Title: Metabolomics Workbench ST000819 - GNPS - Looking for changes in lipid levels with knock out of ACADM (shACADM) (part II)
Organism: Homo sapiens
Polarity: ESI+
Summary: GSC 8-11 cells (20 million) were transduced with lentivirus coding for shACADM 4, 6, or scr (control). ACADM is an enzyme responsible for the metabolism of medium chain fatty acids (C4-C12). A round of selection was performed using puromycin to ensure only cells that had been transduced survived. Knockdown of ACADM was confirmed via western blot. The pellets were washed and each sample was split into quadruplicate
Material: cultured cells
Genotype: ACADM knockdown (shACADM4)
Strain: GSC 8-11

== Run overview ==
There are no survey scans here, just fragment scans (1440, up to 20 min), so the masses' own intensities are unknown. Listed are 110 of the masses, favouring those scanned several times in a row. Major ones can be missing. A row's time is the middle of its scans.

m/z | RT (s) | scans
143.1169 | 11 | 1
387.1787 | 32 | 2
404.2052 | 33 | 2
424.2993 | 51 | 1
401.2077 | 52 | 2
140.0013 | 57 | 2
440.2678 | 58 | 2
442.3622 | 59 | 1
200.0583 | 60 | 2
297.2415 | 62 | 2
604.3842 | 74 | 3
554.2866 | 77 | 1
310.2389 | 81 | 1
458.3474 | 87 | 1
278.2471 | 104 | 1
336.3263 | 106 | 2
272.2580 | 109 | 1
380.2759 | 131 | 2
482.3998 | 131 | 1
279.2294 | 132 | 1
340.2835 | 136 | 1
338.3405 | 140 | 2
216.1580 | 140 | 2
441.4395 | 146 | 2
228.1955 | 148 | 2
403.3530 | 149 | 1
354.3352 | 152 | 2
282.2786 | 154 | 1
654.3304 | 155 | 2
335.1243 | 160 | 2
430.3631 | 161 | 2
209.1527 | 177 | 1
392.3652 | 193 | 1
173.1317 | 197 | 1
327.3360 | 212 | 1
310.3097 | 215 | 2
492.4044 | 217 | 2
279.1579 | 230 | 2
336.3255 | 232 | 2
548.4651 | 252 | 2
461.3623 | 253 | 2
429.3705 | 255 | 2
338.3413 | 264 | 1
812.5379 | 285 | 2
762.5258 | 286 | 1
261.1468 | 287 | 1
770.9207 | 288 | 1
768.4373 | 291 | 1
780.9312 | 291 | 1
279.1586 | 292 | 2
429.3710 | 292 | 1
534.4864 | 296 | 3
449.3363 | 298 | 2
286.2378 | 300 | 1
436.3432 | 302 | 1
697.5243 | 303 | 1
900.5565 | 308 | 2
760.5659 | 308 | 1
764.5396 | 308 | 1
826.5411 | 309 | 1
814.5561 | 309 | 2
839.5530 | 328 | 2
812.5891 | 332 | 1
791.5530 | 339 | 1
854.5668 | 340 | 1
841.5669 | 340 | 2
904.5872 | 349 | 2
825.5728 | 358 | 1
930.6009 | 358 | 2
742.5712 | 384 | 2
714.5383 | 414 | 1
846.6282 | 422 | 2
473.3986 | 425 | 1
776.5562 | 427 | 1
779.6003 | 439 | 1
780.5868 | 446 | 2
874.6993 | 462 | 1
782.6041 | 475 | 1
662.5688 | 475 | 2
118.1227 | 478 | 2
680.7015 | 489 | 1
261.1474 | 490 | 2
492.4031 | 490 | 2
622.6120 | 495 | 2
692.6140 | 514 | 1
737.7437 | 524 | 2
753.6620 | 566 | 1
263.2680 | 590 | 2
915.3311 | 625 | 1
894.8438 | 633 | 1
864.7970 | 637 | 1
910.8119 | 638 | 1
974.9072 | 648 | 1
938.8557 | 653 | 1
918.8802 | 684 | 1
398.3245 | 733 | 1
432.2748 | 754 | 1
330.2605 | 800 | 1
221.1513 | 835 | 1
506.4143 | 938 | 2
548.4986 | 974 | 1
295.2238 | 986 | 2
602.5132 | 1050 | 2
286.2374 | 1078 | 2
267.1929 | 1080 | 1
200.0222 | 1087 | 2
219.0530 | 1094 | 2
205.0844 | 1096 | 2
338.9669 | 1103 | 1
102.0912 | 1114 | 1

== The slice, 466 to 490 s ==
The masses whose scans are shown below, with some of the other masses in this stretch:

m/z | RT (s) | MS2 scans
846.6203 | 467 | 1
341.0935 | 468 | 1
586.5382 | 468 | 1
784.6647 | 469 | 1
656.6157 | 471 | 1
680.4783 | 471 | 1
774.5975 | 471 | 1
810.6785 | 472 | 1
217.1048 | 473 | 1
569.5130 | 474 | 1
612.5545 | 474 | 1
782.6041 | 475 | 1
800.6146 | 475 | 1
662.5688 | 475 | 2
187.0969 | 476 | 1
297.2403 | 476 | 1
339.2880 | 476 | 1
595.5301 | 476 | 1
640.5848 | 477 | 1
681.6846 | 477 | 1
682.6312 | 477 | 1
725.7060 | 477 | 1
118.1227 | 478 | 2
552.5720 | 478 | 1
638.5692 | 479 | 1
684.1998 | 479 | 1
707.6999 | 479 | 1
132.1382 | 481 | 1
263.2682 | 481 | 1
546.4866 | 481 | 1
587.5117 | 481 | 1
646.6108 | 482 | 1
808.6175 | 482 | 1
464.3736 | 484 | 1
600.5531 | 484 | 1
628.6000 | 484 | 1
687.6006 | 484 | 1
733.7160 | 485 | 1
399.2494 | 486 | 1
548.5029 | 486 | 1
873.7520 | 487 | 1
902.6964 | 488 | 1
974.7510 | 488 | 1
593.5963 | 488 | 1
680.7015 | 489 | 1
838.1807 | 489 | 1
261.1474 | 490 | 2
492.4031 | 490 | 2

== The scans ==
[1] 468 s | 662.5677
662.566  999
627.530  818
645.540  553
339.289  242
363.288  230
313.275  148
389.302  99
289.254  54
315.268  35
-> Fragments are those of a diacylglycerol. Mass fits DG 38:4, C41H72O5, as [M+NH4]+. Only the total of carbons and double bonds is known.
Annotated peaks:
- 662.566 precursor
- 645.540 C41H73O5+ (loss of NH3)
- 627.530 C41H71O4+ (loss of H2O + NH3)
- 389.302 C25H41O3+
- 363.288 C23H39O3+
- 339.289 C21H39O3+
- 315.268 C22H35O+
- 313.275 C19H37O3+
- 289.254 C20H33O+

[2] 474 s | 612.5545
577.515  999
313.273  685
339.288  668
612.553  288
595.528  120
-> DG 16:0_18:1, C37H70O5, [M+NH4]+; diacylglycerol by its class-specific fragments. Double-bond positions are not determined.
Annotated peaks:
- 612.553 precursor
- 595.528 C37H71O5+ (loss of NH3)
- 577.515 C37H69O4+ (loss of H2O + NH3)
- 339.288 C21H39O3+
- 313.273 C19H37O3+

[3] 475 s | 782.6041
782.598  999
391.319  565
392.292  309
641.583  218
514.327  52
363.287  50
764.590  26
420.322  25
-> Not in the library, but it fragments like PE O-38:4 offset by +28.0313 = +C2H4. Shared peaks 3, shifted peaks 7. Ion C45H85NO7P+, neutral C45H84NO7P. Reads as C2H4 more (chain two carbons longer, or two methyls). The link is tentative.
Annotated peaks:
- 782.598 precursor
- 641.583 C43H77O3+
- 391.319 C25H43O3+
- 363.287 C23H39O3+

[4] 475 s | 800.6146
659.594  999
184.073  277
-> The ion is C45H87NO8P+.
Annotated peaks:
- 659.594 C43H79O4+
- 184.073 C5H15NO4P+

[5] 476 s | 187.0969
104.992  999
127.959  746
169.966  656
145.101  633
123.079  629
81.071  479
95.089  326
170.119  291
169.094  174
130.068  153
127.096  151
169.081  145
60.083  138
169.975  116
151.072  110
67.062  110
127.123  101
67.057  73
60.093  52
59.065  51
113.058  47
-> Low-mass fragments fit 145.101 C11H13+, 81.071 C6H9+. Formula: undetermined. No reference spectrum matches.

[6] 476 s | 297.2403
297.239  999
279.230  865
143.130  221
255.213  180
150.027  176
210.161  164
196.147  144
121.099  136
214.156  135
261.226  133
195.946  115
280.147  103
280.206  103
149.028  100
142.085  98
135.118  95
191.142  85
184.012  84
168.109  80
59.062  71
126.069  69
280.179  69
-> Mass differences fit H2O to 279.230. Formula: undetermined. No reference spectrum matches.

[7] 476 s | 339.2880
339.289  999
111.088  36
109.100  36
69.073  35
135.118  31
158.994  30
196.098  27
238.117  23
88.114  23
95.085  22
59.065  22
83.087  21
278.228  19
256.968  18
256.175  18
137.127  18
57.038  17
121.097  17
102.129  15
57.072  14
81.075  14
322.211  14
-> The ion is C21H39O3+. Possibly formed in the source.

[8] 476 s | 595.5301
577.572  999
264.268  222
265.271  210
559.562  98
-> Comes out with scan 2, and the two masses fit one molecule, C37H70O5, as [M+NH4]+ there and [M+H]+ here. That would make the ion C37H71O5+.

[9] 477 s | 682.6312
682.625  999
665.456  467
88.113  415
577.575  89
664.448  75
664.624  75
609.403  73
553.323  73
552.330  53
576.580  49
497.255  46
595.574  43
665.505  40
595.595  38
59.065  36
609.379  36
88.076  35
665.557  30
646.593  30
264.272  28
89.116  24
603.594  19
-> Mass differences fit H2O to 664.624. Low-mass fragments fit 88.076 C4H10NO+. Formula: undetermined. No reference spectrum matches.

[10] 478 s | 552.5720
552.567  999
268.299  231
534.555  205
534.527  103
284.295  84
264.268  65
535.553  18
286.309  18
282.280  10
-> C36H74NO2+; most likely C36H73NO2 as [M+H]+. No structure assigned.
Annotated peaks:
- 552.567 precursor
- 286.309 C18H40NO+
- 284.295 C18H38NO+
- 282.280 C18H36NO+
- 268.299 C18H38N+
- 264.268 C18H34N+

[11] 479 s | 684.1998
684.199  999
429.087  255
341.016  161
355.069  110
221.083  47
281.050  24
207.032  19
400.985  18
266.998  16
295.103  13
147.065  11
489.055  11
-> Reads as siloxane background ion.

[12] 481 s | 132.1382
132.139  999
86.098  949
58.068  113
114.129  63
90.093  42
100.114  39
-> The ion is C7H18NO+. A better scan would help confirm this.

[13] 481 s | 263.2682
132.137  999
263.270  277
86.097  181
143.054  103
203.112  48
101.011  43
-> Best ion formula, uncertain: C14H35N2O2+. Another ion of the same compound would help confirm this.
Annotated peaks:
- 263.270 precursor
- 132.137 C7H18NO+
- 86.097 C5H12N+

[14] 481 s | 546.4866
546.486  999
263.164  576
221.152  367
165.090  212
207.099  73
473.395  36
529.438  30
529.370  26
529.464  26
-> The ion is C35H64NO3+.
Annotated peaks:
- 546.486 precursor
- 529.464 C35H61O3+ (loss of NH3)
- 473.395 C31H53O3+ (loss of C4H11N)
- 263.164 C16H23O3+
- 221.152 C14H21O2+
- 165.090 C10H13O2+

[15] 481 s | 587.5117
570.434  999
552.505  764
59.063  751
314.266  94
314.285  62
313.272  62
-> The ion is C37H67N2O3+. Another ion of the same compound would help confirm this.

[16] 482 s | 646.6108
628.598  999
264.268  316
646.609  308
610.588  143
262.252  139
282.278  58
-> Lipid: Cer 42:3;O2 (C42H79NO3, [M+H]+).
Annotated peaks:
- 646.609 precursor
- 628.598 C42H78NO2+ (loss of H2O)
- 610.588 C42H76NO+ (loss of 2 H2O)
- 282.278 C18H36NO+
- 264.268 C18H34N+
- 262.252 C18H32N+

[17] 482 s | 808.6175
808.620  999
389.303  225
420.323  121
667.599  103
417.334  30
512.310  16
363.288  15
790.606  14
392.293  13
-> Tentatively the lipid PE O-42:5 (C47H86NO7P, [M+H]+).
Annotated peaks:
- 808.620 precursor
- 790.606 C47H85NO6P+ (loss of H2O)
- 667.599 C45H79O3+
- 512.310 C27H47NO6P+
- 417.334 C27H45O3+
- 389.303 C25H41O3+
- 363.288 C23H39O3+

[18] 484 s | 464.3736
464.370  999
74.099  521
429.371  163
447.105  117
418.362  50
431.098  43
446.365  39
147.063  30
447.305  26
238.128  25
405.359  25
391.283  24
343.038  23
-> Best ion formula, uncertain: C28H50NO4+. A better scan would help confirm this.

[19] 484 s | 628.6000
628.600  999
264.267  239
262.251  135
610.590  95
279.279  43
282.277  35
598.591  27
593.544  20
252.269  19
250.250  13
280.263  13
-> Appears at about the same time as scan 16, and the two masses fit one molecule, C42H79NO3, as [M+H]+ there and [M+H-H2O]+ here. The ion is then C42H78NO2+.
Annotated peaks:
- 628.600 precursor
- 610.590 C42H76NO+ (loss of H2O)
- 598.591 C41H76NO+ (loss of CH2O)
- 280.263 C18H34NO+
- 264.267 C18H34N+
- 262.251 C18H32N+
- 252.269 C17H34N+

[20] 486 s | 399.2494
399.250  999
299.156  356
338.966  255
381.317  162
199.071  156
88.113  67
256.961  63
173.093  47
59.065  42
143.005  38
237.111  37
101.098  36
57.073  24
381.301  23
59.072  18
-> Best ion formula, uncertain: C18H40O7P+. This spectrum alone may not be enough to confirm it.

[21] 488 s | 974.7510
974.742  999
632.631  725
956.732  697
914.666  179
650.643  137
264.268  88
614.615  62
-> C54H104NO13+; most likely C54H103NO13 as [M+H]+. No structure assigned. Likely class: Sphingolipids.
Ranked candidates for C54H103NO13 [M+H]+:
- CCCCCCCCCCCCCC=CC(O)C(COC1C(O)OC(COC2OC(CO)C(O)C(O)C2O)C(O)C1O)NC(=O)CCCCCCCCCCCCCCCCCCCCCCC 8%
- other 92%
Annotated peaks:
- 974.742 precursor
- 956.732 C54H102NO12+ (loss of H2O)
- 914.666 C51H94O13+•
- 650.643 C42H84NO3+
- 632.631 C42H82NO2+
- 264.268 C18H34N+

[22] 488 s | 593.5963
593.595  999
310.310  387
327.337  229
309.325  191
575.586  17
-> The ion is C38H77N2O2+.
Annotated peaks:
- 593.595 precursor
- 575.586 C38H75N2O+ (loss of H2O)
- 327.337 C20H43N2O+
- 310.310 C20H40NO+
- 309.325 C20H41N2+

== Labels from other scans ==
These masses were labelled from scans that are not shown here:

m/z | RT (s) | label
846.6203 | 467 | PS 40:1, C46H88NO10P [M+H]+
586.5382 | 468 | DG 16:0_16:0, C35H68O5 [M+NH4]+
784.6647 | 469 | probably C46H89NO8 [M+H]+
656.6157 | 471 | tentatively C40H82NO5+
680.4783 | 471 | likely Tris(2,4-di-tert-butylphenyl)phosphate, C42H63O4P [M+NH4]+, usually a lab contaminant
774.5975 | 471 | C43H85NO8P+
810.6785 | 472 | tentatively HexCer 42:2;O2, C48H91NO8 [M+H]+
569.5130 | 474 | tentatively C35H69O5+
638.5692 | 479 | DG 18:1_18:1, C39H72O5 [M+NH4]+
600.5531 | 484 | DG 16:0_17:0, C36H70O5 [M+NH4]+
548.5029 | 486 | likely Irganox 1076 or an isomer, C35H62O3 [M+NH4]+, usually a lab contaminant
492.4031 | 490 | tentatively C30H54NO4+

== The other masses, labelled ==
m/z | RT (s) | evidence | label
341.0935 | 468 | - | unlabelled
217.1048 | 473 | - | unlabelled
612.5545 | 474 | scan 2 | DG 16:0_18:1, C37H70O5 [M+NH4]+
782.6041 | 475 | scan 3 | C45H85NO7P+
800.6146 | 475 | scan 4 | C45H87NO8P+
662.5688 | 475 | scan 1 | DG 38:4, C41H72O5 [M+NH4]+
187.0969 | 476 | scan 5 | unlabelled
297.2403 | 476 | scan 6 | unlabelled
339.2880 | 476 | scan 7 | probably C21H39O3+
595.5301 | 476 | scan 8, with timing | probably [M+H]+ of the molecule that gives 612.5545 (DG 16:0_18:1)
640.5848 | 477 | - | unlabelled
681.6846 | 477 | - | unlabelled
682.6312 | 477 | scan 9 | unlabelled
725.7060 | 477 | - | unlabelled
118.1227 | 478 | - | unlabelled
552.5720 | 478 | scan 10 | probably C36H73NO2 [M+H]+
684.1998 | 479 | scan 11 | probably a siloxane background ion
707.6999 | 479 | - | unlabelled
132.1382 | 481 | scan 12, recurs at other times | probably C7H18NO+ (perhaps background, or a peak's tail)
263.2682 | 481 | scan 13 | tentatively C14H35N2O2+
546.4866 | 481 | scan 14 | C35H64NO3+
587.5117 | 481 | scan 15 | probably C37H67N2O3+
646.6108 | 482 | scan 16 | Cer 42:3;O2, C42H79NO3 [M+H]+
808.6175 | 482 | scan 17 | tentatively PE O-42:5, C47H86NO7P [M+H]+
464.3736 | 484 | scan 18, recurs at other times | tentatively C28H50NO4+ (perhaps background, or a peak's tail)
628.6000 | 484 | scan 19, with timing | probably [M+H-H2O]+ of the molecule that gives 646.6108 (Cer 42:3;O2)
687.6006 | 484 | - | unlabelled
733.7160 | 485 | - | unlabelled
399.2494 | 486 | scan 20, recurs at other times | tentatively C18H40O7P+ (perhaps background, or a peak's tail)
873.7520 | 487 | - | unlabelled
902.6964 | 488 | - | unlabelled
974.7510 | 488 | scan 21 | probably C54H103NO13 [M+H]+
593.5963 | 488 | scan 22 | C38H77N2O2+
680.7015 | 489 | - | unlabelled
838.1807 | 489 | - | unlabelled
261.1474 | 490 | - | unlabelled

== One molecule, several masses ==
- At 474 s, 2 masses probably come from one molecule, DG 16:0_18:1 (C37H70O5): 612.5545 [M+NH4]+ and 595.5301 [M+H]+.
- At 482 s, 2 masses probably come from one molecule, Cer 42:3;O2 (C42H79NO3): 646.6108 [M+H]+ and 628.6000 [M+H-H2O]+.